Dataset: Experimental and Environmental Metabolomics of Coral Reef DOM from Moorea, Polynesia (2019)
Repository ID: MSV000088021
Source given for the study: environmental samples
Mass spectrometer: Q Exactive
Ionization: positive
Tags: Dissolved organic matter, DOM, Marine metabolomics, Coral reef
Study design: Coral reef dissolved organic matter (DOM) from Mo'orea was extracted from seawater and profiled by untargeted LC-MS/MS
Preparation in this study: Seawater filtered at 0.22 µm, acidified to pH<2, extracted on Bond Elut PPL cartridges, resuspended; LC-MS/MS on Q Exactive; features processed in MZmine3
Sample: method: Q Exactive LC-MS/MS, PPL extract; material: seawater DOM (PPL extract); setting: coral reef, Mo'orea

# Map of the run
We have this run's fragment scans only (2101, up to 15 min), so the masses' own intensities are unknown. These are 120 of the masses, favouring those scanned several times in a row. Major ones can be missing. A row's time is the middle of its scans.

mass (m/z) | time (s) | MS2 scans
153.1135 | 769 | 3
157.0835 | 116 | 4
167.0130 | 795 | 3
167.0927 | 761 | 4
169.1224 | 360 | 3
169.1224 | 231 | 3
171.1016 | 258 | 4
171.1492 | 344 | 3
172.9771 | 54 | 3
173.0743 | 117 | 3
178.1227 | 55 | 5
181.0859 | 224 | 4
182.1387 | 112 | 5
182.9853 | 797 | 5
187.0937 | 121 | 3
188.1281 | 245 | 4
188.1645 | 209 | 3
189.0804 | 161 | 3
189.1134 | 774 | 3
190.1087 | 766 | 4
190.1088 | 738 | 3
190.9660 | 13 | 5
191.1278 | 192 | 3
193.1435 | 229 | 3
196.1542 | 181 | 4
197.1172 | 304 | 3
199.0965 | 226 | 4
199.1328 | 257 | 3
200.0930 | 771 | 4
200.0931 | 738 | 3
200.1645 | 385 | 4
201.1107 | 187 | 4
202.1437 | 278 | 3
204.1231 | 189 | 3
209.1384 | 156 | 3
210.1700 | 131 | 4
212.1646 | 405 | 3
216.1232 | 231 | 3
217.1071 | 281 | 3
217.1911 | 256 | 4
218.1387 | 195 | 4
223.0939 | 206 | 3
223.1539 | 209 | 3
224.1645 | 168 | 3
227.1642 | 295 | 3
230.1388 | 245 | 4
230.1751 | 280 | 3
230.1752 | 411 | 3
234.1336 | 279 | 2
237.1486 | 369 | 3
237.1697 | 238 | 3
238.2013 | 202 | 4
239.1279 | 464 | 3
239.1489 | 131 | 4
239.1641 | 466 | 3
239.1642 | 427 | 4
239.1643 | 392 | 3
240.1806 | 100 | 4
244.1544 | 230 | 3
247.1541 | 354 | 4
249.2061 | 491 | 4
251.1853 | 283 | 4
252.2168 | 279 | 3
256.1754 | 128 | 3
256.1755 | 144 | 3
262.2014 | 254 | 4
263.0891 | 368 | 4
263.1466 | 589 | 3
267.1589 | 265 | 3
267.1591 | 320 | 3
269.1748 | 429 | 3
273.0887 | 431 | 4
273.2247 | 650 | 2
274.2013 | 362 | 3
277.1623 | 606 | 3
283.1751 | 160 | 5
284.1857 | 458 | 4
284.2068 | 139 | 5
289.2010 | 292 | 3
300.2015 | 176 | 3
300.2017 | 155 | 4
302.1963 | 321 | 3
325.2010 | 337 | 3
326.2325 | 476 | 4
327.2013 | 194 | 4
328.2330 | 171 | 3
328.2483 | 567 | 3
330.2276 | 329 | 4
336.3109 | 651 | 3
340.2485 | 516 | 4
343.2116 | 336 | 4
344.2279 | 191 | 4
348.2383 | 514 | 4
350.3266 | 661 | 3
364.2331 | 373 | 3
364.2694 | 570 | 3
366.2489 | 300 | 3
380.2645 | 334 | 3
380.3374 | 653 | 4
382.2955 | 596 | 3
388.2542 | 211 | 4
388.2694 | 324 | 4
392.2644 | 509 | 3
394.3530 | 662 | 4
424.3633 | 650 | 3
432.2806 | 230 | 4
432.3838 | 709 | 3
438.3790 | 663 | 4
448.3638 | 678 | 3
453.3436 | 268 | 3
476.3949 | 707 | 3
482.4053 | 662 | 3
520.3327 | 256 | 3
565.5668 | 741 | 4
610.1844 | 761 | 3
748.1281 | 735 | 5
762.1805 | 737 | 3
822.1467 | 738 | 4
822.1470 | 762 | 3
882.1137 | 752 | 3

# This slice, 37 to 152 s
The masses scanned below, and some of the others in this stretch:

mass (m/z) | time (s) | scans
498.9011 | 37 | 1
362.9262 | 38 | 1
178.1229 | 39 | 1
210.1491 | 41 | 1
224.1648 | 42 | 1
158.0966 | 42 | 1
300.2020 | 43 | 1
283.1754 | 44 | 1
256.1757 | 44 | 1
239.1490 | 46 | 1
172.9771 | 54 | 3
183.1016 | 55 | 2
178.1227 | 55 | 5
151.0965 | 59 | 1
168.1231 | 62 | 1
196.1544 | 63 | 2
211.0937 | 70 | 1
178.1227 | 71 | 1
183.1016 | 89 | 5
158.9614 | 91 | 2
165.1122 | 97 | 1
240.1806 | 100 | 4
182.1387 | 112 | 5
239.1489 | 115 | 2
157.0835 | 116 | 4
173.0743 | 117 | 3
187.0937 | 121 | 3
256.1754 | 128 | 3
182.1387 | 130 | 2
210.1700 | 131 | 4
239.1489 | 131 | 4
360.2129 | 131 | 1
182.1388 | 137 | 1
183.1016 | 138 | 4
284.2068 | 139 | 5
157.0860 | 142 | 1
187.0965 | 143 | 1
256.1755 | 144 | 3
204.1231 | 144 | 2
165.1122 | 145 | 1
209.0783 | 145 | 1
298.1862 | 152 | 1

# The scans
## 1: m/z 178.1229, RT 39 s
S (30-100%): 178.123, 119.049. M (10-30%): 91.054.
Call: Composition C11H16NO+; not identified further. Estimated probability 1.00.
Chance of each structure for C11H16NO [M]+:
  0.28 trimethyl(phenacyl)azanium, C[N+](C)(C)CC(=O)c1ccccc1
  0.18 (2-formylphenyl)methyl-trimethylazanium, C[N+](C)(C)Cc1ccccc1C=O
  0.13 [(E)-2-(4-hydroxyphenyl)ethenyl]-trimethylazanium, C[N+](C)(C)C=Cc1ccc(O)cc1
  0.05 trimethyl-(4-methylbenzoyl)azanium, Cc1ccc(C(=O)[N+](C)(C)C)cc1
  0.36 something else
Fragment ions:
  91.054: C7H7+ (C4H9NO lost)
  119.049: C8H7O+ (C3H9N lost)
  178.123: C11H16NO+ precursor

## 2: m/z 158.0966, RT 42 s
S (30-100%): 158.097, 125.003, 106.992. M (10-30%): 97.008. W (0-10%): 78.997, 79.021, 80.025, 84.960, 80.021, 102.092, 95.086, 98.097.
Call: Best ion formula, uncertain: C11H12N+. This spectrum alone may not be enough to confirm it.

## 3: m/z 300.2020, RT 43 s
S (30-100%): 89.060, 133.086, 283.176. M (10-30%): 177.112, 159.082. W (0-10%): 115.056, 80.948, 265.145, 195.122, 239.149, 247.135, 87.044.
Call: C12H26O7, seen as [M+NH4]+; assigned to Hexaethylene glycol, OCCOCCOCCOCCOCCOCCO. Estimated probability 0.93. Likely class: Organooxygen compounds.
Chance of each structure for C12H26O7 [M+NH4]+:
  0.93 Hexaethylene glycol, OCCOCCOCCOCCOCCOCCO
  0.07 something else
Fragment ions:
  89.060: C4H9O2+ (piece *CCOCCO)
  133.086: C6H13O3+ (piece *CCOCCOCCO)
  283.176: C12H27O7+ (NH3 lost)

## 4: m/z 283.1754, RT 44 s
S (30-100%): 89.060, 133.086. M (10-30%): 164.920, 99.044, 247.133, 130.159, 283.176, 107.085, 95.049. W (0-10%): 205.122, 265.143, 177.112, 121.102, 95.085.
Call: Elutes with scan 3, and the two masses fit one molecule, C12H26O7, as [M+NH4]+ there and [M+H]+ here. Tentatively Hexaethylene glycol, OCCOCCOCCOCCOCCOCCO (C12H26O7, [M+H]+). Estimated probability 0.62. Likely class: Organooxygen compounds.
Chance of each structure for C12H26O7 [M+H]+:
  0.62 Hexaethylene glycol, OCCOCCOCCOCCOCCOCCO
  0.38 something else
Fragment ions:
  89.060: C4H9O2+ (C8H18O5 lost)
  95.049: C6H7O+
  95.085: C7H11+
  99.044: C5H7O2+
  107.085: C8H11+
  133.086: C6H13O3+ (C6H14O4 lost)
  177.112: C8H17O4+ (C4H10O3 lost)
  283.176: C12H27O7+ precursor

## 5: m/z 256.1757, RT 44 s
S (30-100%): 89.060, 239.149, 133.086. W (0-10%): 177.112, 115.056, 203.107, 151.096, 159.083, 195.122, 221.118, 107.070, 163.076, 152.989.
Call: C10H22O6, seen as [M+NH4]+; assigned to pentaethylene glycol, OCCOCCOCCOCCOCCO. Estimated probability 0.90.
Chance of each structure for C10H22O6 [M+NH4]+:
  0.90 pentaethylene glycol, OCCOCCOCCOCCOCCO
  0.10 something else
Fragment ions:
  89.060: C4H9O2+ (piece *CCOCCO)
  133.086: C6H13O3+ (piece *CCOCCOCCO)
  151.096: C6H15O4+ (piece *OCCOCCOCCO)
  177.112: C8H17O4+ (piece *CCOCCOCCOCCO)
  195.122: C8H19O5+ (piece *OCCOCCOCCOCCO)
  239.149: C10H23O6+ (NH3 lost)

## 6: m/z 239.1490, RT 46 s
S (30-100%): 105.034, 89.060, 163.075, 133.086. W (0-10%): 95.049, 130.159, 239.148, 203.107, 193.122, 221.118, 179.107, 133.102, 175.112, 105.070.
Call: Comes out with scan 5, and together they fit one molecule, C10H22O6, as [M+NH4]+ there and [M+H]+ here. Tentatively pentaethylene glycol, OCCOCCOCCOCCOCCO (C10H22O6, [M+H]+). Estimated probability 0.60.
Chance of each structure for C10H22O6 [M+H]+:
  0.60 pentaethylene glycol, OCCOCCOCCOCCOCCO
  0.40 something else
Fragment ions:
  89.060: C4H9O2+ (C6H14O4 lost)
  95.049: C6H7O+
  105.034: C7H5O+
  105.070: C8H9+
  133.086: C6H13O3+ (C4H10O3 lost)
  239.148: C10H23O6+ precursor

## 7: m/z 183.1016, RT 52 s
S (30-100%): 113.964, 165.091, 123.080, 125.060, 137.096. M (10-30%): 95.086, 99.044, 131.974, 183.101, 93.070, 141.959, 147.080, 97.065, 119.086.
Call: Ion C10H15O3+, likely [M+H]+ of C10H14O3; structure open. Estimated probability 0.83.
Fragment ions:
  93.070: C7H9+ (C3H6O3 lost)
  95.086: C7H11+ (C3H4O3 lost)
  97.065: C6H9O+ (C4H6O2 lost)
  99.044: C5H7O2+ (C5H8O lost)
  119.086: C9H11+ (CH2O2 + H2O lost)
  123.080: C8H11O+ (C2H4O2 lost)
  125.060: C7H9O2+ (C3H6O lost)
  137.096: C9H13O+ (CH2O2 lost)
  147.080: C10H11O+ (2 H2O lost)
  165.091: C10H13O2+ (H2O lost)
  183.101: C10H15O3+ precursor

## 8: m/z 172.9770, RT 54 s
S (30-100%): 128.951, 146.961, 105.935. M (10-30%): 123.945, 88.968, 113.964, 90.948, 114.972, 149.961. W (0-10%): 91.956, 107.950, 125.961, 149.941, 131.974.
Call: Reads as inorganic or metal-containing ion. Estimated probability 0.80.

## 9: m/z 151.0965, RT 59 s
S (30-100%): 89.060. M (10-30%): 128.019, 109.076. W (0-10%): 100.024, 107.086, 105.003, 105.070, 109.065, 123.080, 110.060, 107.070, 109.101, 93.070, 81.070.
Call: [M+H]+ of C6H14O4, probably Triethylene glycol, OCCOCCOCCO. Estimated probability 0.80.
Chance of each structure for C6H14O4 [M+H]+:
  0.80 Triethylene glycol, OCCOCCOCCO
  0.20 something else
Fragment ions:
  89.060: C4H9O2+ (piece *CCOCCO)

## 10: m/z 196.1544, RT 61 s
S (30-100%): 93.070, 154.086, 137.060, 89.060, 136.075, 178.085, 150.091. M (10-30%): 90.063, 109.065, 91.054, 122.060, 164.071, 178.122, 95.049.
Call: Best ion formula, uncertain: C8H22NO4+. This scan alone may not settle the call.

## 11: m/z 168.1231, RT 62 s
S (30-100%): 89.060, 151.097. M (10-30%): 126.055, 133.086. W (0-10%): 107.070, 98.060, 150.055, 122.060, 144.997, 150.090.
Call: Comes out with scan 9, and together they fit one molecule, C6H14O4, as [M+H]+ there and [M+NH4]+ here. [M+NH4]+ of C6H14O4, probably Triethylene glycol, OCCOCCOCCO. Estimated probability 0.81.
Chance of each structure for C6H14O4 [M+NH4]+:
  0.81 Triethylene glycol, OCCOCCOCCO
  0.19 something else
Fragment ions:
  89.060: C4H9O2+ (piece *CCOCCO)
  107.070: C4H11O3+ (piece *OCCOCCO)
  133.086: C6H13O3+ (H2O + NH3 lost)
  151.097: C6H15O4+ (NH3 lost)

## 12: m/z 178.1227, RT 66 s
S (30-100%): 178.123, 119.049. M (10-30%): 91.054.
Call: Composition C11H16NO+; not identified further. Estimated probability 1.00.
Chance of each structure for C11H16NO [M]+:
  0.28 trimethyl(phenacyl)azanium, C[N+](C)(C)CC(=O)c1ccccc1
  0.18 (2-formylphenyl)methyl-trimethylazanium, C[N+](C)(C)Cc1ccccc1C=O
  0.13 [(E)-2-(4-hydroxyphenyl)ethenyl]-trimethylazanium, C[N+](C)(C)C=Cc1ccc(O)cc1
  0.05 trimethyl-(4-methylbenzoyl)azanium, Cc1ccc(C(=O)[N+](C)(C)C)cc1
  0.36 something else
Fragment ions:
  91.054: C7H7+ (C4H9NO lost)
  119.049: C8H7O+ (C3H9N lost)
  178.123: C11H16NO+ precursor

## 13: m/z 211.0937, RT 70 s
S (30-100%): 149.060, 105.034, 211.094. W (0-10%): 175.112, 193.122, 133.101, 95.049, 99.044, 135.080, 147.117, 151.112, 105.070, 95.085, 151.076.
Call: Best ion formula, uncertain: C9H16NaO4+. This scan alone may not settle the call.

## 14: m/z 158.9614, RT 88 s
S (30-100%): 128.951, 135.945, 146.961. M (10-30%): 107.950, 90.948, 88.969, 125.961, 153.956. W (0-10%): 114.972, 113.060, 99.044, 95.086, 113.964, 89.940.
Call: Reads as salt cluster ion. Estimated probability 0.80.

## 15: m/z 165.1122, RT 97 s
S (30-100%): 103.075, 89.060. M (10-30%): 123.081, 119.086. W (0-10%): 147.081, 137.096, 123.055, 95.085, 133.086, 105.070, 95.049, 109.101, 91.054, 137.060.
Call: [M+H]+ of C7H16O4; a weak lead is Triethylene glycol monomethyl ether, COCCOCCOCCO or something close to it. Estimated probability 0.51.
Chance of each structure for C7H16O4 [M+H]+:
  0.10 Triethylene glycol monomethyl ether, COCCOCCOCCO
  0.90 something else
Fragment ions:
  89.060: C4H9O2+ (C3H8O2 lost)
  95.049: C6H7O+
  103.075: C5H11O2+ (C2H6O2 lost)
  133.086: C6H13O3+ (CH4O lost)

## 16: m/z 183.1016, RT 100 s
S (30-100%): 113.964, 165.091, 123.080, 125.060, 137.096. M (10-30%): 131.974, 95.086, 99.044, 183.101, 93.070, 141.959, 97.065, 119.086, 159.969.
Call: Ion C10H15O3+, likely [M+H]+ of C10H14O3; structure open. Estimated probability 0.82.
Fragment ions:
  93.070: C7H9+ (C3H6O3 lost)
  95.086: C7H11+ (C3H4O3 lost)
  97.065: C6H9O+ (C4H6O2 lost)
  99.044: C5H7O2+ (C5H8O lost)
  119.086: C9H11+ (CH2O2 + H2O lost)
  123.080: C8H11O+ (C2H4O2 lost)
  125.060: C7H9O2+ (C3H6O lost)
  137.096: C9H13O+ (CH2O2 lost)
  165.091: C10H13O2+ (H2O lost)
  183.101: C10H15O3+ precursor

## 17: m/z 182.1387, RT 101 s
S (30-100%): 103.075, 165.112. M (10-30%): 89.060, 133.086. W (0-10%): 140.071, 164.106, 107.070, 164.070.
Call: [M+NH4]+ of C7H16O4, probably Triethylene glycol monomethyl ether, COCCOCCOCCO. Estimated probability 0.80.
Chance of each structure for C7H16O4 [M+NH4]+:
  0.80 Triethylene glycol monomethyl ether, COCCOCCOCCO
  0.20 something else
Fragment ions:
  89.060: C4H9O2+
  103.075: C5H11O2+ (piece *CCOCCOC)
  133.086: C6H13O3+
  165.112: C7H17O4+ (NH3 lost)

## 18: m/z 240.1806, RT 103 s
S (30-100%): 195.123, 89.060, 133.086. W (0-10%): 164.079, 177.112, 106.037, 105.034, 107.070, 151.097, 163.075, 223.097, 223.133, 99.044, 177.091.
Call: [M+NH4]+ of C10H22O5, probably 3,6,9,12-Tetraoxatetradecan-1-ol, CCOCCOCCOCCOCCO. Estimated probability 0.71. Likely class: Organooxygen compounds.
Chance of each structure for C10H22O5 [M+NH4]+:
  0.71 3,6,9,12-Tetraoxatetradecan-1-ol, CCOCCOCCOCCOCCO
  0.29 something else
Fragment ions:
  89.060: C4H9O2+
  107.070: C4H11O3+ (piece *OCCOCCO)
  177.112: C8H17O4+
  195.123: C8H19O5+ (C2H7N lost)

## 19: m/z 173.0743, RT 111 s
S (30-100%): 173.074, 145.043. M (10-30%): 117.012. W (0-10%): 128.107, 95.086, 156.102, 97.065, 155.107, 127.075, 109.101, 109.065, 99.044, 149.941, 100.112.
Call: Ion C7H13N2OS+, likely [M+H]+ of C7H12N2OS; structure open. Estimated probability 0.76.
Fragment ions:
  95.086: C7H11+ (H2N2OS lost)
  97.065: C6H9O+ (CH4N2S lost)
  109.065: C7H9O+ (H4N2S lost)
  117.012: C3H5N2OS+ (C4H8 lost)
  145.043: C5H9N2OS+ (C2H4 lost)
  173.074: C7H13N2OS+ precursor

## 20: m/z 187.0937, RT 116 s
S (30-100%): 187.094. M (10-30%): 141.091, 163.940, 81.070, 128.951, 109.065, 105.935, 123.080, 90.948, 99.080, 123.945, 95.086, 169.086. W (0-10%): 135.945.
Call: Best ion formula, uncertain: C7H16NaO4+. This ion alone may not settle the call.

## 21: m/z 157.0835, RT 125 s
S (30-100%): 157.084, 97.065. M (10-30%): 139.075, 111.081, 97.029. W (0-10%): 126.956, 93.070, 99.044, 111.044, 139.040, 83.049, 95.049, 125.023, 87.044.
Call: Ion C6H14NaO3+, likely [M+Na]+ of C6H14O3; structure open. This ion alone may not settle the call. Estimated probability 0.80.
Fragment ions:
  83.049: C5H7O+
  97.065: C6H9O+
  157.084: C6H14NaO3+ precursor

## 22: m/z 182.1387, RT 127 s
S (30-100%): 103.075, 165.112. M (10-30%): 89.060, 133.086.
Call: [M+NH4]+ of C7H16O4, probably Triethylene glycol monomethyl ether, COCCOCCOCCO. Estimated probability 0.80.
Chance of each structure for C7H16O4 [M+NH4]+:
  0.80 Triethylene glycol monomethyl ether, COCCOCCOCCO
  0.20 something else
Fragment ions:
  89.060: C4H9O2+
  103.075: C5H11O2+ (piece *CCOCCOC)
  133.086: C6H13O3+
  165.112: C7H17O4+ (NH3 lost)

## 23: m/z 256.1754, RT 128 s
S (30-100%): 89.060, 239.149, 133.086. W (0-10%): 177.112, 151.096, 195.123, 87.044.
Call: C10H22O6, seen as [M+NH4]+; assigned to pentaethylene glycol, OCCOCCOCCOCCOCCO. Estimated probability 0.91.
Chance of each structure for C10H22O6 [M+NH4]+:
  0.91 pentaethylene glycol, OCCOCCOCCOCCOCCO
  0.09 something else
Fragment ions:
  89.060: C4H9O2+ (piece *CCOCCO)
  133.086: C6H13O3+ (piece *CCOCCOCCO)
  151.096: C6H15O4+ (piece *OCCOCCOCCO)
  177.112: C8H17O4+ (piece *CCOCCOCCOCCO)
  195.123: C8H19O5+ (piece *OCCOCCOCCOCCO)
  239.149: C10H23O6+ (NH3 lost)

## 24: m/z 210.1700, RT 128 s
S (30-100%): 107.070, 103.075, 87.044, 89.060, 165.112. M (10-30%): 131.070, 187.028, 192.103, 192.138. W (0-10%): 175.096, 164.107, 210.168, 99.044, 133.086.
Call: Best ion formula, uncertain: C9H24NO4+. Estimated probability 0.64.
Fragment ions:
  87.044: C4H7O2+
  89.060: C4H9O2+
  99.044: C5H7O2+
  103.075: C5H11O2+
  107.070: C4H11O3+ (C5H13NO lost)
  133.086: C6H13O3+
  165.112: C7H17O4+ (C2H7N lost)
  210.168: C9H24NO4+ precursor

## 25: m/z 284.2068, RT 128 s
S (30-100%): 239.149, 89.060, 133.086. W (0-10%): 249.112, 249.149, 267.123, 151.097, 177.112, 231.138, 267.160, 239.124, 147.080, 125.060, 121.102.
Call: Ion C12H30NO6+, likely [M+NH4]+ of C12H26O6; structure open. Estimated probability 0.87.
Chance of each structure for C12H26O6 [M+NH4]+:
  0.41 3,6,9,12,15-Pentaoxaheptadecan-1-ol, CCOCCOCCOCCOCCOCCO
  0.59 something else
Fragment ions:
  89.060: C4H9O2+
  125.060: C7H9O2+
  133.086: C6H13O3+
  147.080: C10H11O+
  151.097: C6H15O4+ (C6H15NO2 lost)
  239.149: C10H23O6+ (C2H7N lost)

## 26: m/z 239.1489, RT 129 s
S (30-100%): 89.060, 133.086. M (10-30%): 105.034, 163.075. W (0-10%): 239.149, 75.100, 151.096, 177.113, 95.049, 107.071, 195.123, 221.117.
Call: Appears at about the same time as scan 23, and together they fit one molecule, C10H22O6, as [M+NH4]+ there and [M+H]+ here. Tentatively pentaethylene glycol, OCCOCCOCCOCCOCCO (C10H22O6, [M+H]+). Estimated probability 0.64.
Chance of each structure for C10H22O6 [M+H]+:
  0.64 pentaethylene glycol, OCCOCCOCCOCCOCCO
  0.36 something else
Fragment ions:
  89.060: C4H9O2+ (C6H14O4 lost)
  105.034: C7H5O+
  133.086: C6H13O3+ (C4H10O3 lost)
  239.149: C10H23O6+ precursor

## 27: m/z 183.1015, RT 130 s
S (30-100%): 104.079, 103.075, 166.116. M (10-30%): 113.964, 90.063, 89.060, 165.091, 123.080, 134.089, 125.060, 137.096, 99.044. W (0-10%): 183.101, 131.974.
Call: Ion C10H15O3+, likely [M+H]+ of C10H14O3; structure open. Much of the strong signal is not assigned to this ion.

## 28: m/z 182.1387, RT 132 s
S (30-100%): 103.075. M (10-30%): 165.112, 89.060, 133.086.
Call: [M+NH4]+ of C7H16O4, probably Triethylene glycol monomethyl ether, COCCOCCOCCO. Estimated probability 0.80.
Chance of each structure for C7H16O4 [M+NH4]+:
  0.80 Triethylene glycol monomethyl ether, COCCOCCOCCO
  0.20 something else
Fragment ions:
  89.060: C4H9O2+
  103.075: C5H11O2+ (piece *CCOCCOC)
  133.086: C6H13O3+
  165.112: C7H17O4+ (NH3 lost)

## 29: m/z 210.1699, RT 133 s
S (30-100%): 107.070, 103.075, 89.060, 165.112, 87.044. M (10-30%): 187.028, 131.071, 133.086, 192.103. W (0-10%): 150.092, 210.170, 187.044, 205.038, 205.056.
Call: Best ion formula, uncertain: C9H24NO4+. Estimated probability 0.68.
Fragment ions:
  87.044: C4H7O2+
  89.060: C4H9O2+
  103.075: C5H11O2+
  107.070: C4H11O3+ (C5H13NO lost)
  133.086: C6H13O3+
  165.112: C7H17O4+ (C2H7N lost)
  210.170: C9H24NO4+ precursor

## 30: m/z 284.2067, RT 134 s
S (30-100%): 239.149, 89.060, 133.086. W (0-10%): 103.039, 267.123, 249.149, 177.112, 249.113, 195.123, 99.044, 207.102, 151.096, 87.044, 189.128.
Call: Ion C12H30NO6+, likely [M+NH4]+ of C12H26O6; structure open. Estimated probability 0.88.
Chance of each structure for C12H26O6 [M+NH4]+:
  0.41 3,6,9,12,15-Pentaoxaheptadecan-1-ol, CCOCCOCCOCCOCCOCCO
  0.59 something else
Fragment ions:
  89.060: C4H9O2+
  99.044: C5H7O2+
  103.039: C4H7O3+
  133.086: C6H13O3+
  151.096: C6H15O4+ (C6H15NO2 lost)
  195.123: C8H19O5+ (C4H11NO lost)
  239.149: C10H23O6+ (C2H7N lost)

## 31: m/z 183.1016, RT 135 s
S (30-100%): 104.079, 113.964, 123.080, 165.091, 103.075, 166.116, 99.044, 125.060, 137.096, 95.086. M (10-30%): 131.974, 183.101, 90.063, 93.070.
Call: Ion C10H15O3+, likely [M+H]+ of C10H14O3; structure open. Estimated probability 0.95.
Fragment ions:
  93.070: C7H9+ (C3H6O3 lost)
  95.086: C7H11+ (C3H4O3 lost)
  99.044: C5H7O2+ (C5H8O lost)
  103.075: C5H11O2+ (C5H4O lost)
  123.080: C8H11O+ (C2H4O2 lost)
  125.060: C7H9O2+ (C3H6O lost)
  137.096: C9H13O+ (CH2O2 lost)
  165.091: C10H13O2+ (H2O lost)
  183.101: C10H15O3+ precursor

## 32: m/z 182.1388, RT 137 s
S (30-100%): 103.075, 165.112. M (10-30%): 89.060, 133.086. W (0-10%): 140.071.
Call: [M+NH4]+ of C7H16O4, probably Triethylene glycol monomethyl ether, COCCOCCOCCO. Estimated probability 0.80. Likely class: Organooxygen compounds.
Chance of each structure for C7H16O4 [M+NH4]+:
  0.80 Triethylene glycol monomethyl ether, COCCOCCOCCO
  0.20 something else
Fragment ions:
  89.060: C4H9O2+
  103.075: C5H11O2+ (piece *CCOCCOC)
  133.086: C6H13O3+
  165.112: C7H17O4+ (NH3 lost)

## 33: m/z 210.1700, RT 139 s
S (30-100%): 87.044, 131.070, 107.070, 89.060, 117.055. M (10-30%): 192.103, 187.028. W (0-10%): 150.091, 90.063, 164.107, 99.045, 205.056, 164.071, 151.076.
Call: Best ion formula, uncertain: C9H24NO4+. Estimated probability 0.68.
Fragment ions:
  87.044: C4H7O2+
  89.060: C4H9O2+
  99.045: C5H7O2+
  107.070: C4H11O3+ (C5H13NO lost)

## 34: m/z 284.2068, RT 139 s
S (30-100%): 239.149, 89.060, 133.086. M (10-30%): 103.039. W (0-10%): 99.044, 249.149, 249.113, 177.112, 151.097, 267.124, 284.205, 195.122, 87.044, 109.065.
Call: Tentatively 3,6,9,12,15-Pentaoxaheptadecan-1-ol, CCOCCOCCOCCOCCOCCO (C12H26O6, [M+NH4]+). Estimated probability 0.52.
Chance of each structure for C12H26O6 [M+NH4]+:
  0.52 3,6,9,12,15-Pentaoxaheptadecan-1-ol, CCOCCOCCOCCOCCOCCO
  0.48 something else
Fragment ions:
  89.060: C4H9O2+
  99.044: C5H7O2+
  103.039: C4H7O3+
  133.086: C6H13O3+
  151.097: C6H15O4+ (C6H15NO2 lost)
  239.149: C10H23O6+ (C2H7N lost)
  284.205: C12H30NO6+ precursor

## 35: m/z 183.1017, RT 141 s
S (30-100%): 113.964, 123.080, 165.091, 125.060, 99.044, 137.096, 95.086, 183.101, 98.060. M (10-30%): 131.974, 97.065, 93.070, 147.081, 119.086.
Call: Ion C10H15O3+, likely [M+H]+ of C10H14O3; structure open. Estimated probability 0.82.
Fragment ions:
  93.070: C7H9+ (C3H6O3 lost)
  95.086: C7H11+ (C3H4O3 lost)
  97.065: C6H9O+ (C4H6O2 lost)
  99.044: C5H7O2+ (C5H8O lost)
  119.086: C9H11+ (CH2O2 + H2O lost)
  123.080: C8H11O+ (C2H4O2 lost)
  125.060: C7H9O2+ (C3H6O lost)
  137.096: C9H13O+ (CH2O2 lost)
  147.081: C10H11O+ (2 H2O lost)
  165.091: C10H13O2+ (H2O lost)
  183.101: C10H15O3+ precursor

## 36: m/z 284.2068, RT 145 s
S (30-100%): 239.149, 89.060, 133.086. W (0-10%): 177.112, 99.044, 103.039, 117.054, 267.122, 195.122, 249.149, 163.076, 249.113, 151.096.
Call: Tentatively 3,6,9,12,15-Pentaoxaheptadecan-1-ol, CCOCCOCCOCCOCCOCCO (C12H26O6, [M+NH4]+). Estimated probability 0.53. Likely class: Organooxygen compounds.
Chance of each structure for C12H26O6 [M+NH4]+:
  0.53 3,6,9,12,15-Pentaoxaheptadecan-1-ol, CCOCCOCCOCCOCCOCCO
  0.47 something else
Fragment ions:
  89.060: C4H9O2+
  99.044: C5H7O2+
  103.039: C4H7O3+
  117.054: C5H9O3+
  133.086: C6H13O3+
  195.122: C8H19O5+ (C4H11NO lost)
  239.149: C10H23O6+ (C2H7N lost)

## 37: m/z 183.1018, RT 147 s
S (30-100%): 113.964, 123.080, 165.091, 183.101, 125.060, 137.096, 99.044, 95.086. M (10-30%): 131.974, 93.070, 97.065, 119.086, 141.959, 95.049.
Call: Ion C10H15O3+, likely [M+H]+ of C10H14O3; structure open. Estimated probability 0.83.
Fragment ions:
  93.070: C7H9+ (C3H6O3 lost)
  95.049: C6H7O+ (C4H8O2 lost)
  95.086: C7H11+ (C3H4O3 lost)
  97.065: C6H9O+ (C4H6O2 lost)
  99.044: C5H7O2+ (C5H8O lost)
  119.086: C9H11+ (CH2O2 + H2O lost)
  123.080: C8H11O+ (C2H4O2 lost)
  125.060: C7H9O2+ (C3H6O lost)
  137.096: C9H13O+ (CH2O2 lost)
  165.091: C10H13O2+ (H2O lost)
  183.101: C10H15O3+ precursor

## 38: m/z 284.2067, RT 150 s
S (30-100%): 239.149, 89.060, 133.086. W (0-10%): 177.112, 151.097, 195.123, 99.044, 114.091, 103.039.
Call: Tentatively 3,6,9,12,15-Pentaoxaheptadecan-1-ol, CCOCCOCCOCCOCCOCCO (C12H26O6, [M+NH4]+). Estimated probability 0.55.
Chance of each structure for C12H26O6 [M+NH4]+:
  0.55 3,6,9,12,15-Pentaoxaheptadecan-1-ol, CCOCCOCCOCCOCCOCCO
  0.45 something else
Fragment ions:
  89.060: C4H9O2+
  133.086: C6H13O3+
  151.097: C6H15O4+ (C6H15NO2 lost)
  195.123: C8H19O5+ (C4H11NO lost)
  239.149: C10H23O6+ (C2H7N lost)

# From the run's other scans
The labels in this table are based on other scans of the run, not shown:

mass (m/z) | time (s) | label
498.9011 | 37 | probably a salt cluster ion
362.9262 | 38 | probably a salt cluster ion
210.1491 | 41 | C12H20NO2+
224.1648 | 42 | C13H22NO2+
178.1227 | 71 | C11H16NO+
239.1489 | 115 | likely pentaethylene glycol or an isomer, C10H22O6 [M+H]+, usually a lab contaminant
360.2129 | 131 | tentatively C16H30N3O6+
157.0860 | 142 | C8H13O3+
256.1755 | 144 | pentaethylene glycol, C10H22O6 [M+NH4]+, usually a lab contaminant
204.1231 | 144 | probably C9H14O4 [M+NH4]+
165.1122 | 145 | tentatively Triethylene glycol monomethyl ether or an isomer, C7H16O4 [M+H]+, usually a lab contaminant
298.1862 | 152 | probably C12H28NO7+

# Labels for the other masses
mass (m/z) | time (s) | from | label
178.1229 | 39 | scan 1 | C11H16NO+
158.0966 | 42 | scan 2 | tentatively C11H12N+
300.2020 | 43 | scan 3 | Hexaethylene glycol, C12H26O7 [M+NH4]+, usually a lab contaminant
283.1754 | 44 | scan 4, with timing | probably [M+H]+ of the molecule that gives 300.2020 (Hexaethylene glycol), usually a lab contaminant
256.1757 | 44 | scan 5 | pentaethylene glycol, C10H22O6 [M+NH4]+, usually a lab contaminant
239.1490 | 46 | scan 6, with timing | probably [M+H]+ of the molecule that gives 256.1757 (pentaethylene glycol), usually a lab contaminant
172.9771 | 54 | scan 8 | probably an inorganic or metal-containing ion
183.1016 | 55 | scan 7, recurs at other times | probably C10H14O3 [M+H]+ (perhaps background, or a peak's tail)
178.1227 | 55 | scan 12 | C11H16NO+
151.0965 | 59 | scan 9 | likely Triethylene glycol, C6H14O4 [M+H]+, usually a lab contaminant
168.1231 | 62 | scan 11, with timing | probably [M+NH4]+ of the molecule that gives 151.0965 (likely Triethylene glycol), usually a lab contaminant
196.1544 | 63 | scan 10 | tentatively C8H22NO4+
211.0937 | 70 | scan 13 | tentatively C9H16NaO4+
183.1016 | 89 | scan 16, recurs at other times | probably C10H14O3 [M+H]+ (perhaps background, or a peak's tail)
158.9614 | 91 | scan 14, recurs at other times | probably a salt cluster ion (perhaps background, or a peak's tail)
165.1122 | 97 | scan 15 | tentatively Triethylene glycol monomethyl ether or an isomer, C7H16O4 [M+H]+, usually a lab contaminant
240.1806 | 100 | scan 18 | likely 3,6,9,12-Tetraoxatetradecan-1-ol, C10H22O5 [M+NH4]+, usually a lab contaminant
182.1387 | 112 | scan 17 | likely Triethylene glycol monomethyl ether, C7H16O4 [M+NH4]+, usually a lab contaminant
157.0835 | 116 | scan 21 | probably C6H14O3 [M+Na]+
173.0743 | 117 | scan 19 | probably C7H12N2OS [M+H]+
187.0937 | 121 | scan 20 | tentatively C7H16NaO4+
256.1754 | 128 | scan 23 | pentaethylene glycol, C10H22O6 [M+NH4]+, usually a lab contaminant
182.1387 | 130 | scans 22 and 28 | likely Triethylene glycol monomethyl ether, C7H16O4 [M+NH4]+, usually a lab contaminant
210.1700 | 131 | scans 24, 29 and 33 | tentatively C9H24NO4+
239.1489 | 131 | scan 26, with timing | probably [M+H]+ of the molecule that gives 256.1754 (pentaethylene glycol), usually a lab contaminant
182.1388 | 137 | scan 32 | likely Triethylene glycol monomethyl ether, C7H16O4 [M+NH4]+, usually a lab contaminant
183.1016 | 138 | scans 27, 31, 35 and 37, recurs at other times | probably C10H14O3 [M+H]+ (the spectrum may be mixed) (perhaps background, or a peak's tail)
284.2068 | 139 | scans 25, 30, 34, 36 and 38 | tentatively 3,6,9,12,15-Pentaoxaheptadecan-1-ol, C12H26O6 [M+NH4]+, usually a lab contaminant
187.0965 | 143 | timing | probably [M+H]+ of the molecule that gives 204.1231 (C9H14O4)
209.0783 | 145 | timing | probably [M+Na]+ of the molecule that gives 204.1231 (C9H14O4)

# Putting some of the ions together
- At 43 s, 2 masses probably come from one molecule, Hexaethylene glycol (C12H26O7), usually a lab contaminant: 300.2020 [M+NH4]+ and 283.1754 [M+H]+.
- At 44 s, 2 masses probably come from one molecule, pentaethylene glycol (C10H22O6), usually a lab contaminant: 256.1757 [M+NH4]+ and 239.1490 [M+H]+.
- At 59 s, 2 masses probably come from one molecule, likely Triethylene glycol (C6H14O4), usually a lab contaminant: 151.0965 [M+H]+ and 168.1231 [M+NH4]+.
- At 128 s, 2 masses probably come from one molecule, pentaethylene glycol (C10H22O6), usually a lab contaminant: 256.1754 [M+NH4]+ and 239.1489 [M+H]+.
- At 144 s, 3 masses probably come from one molecule, C9H14O4: 204.1231 [M+NH4]+, 187.0965 [M+H]+ and 209.0783 [M+Na]+.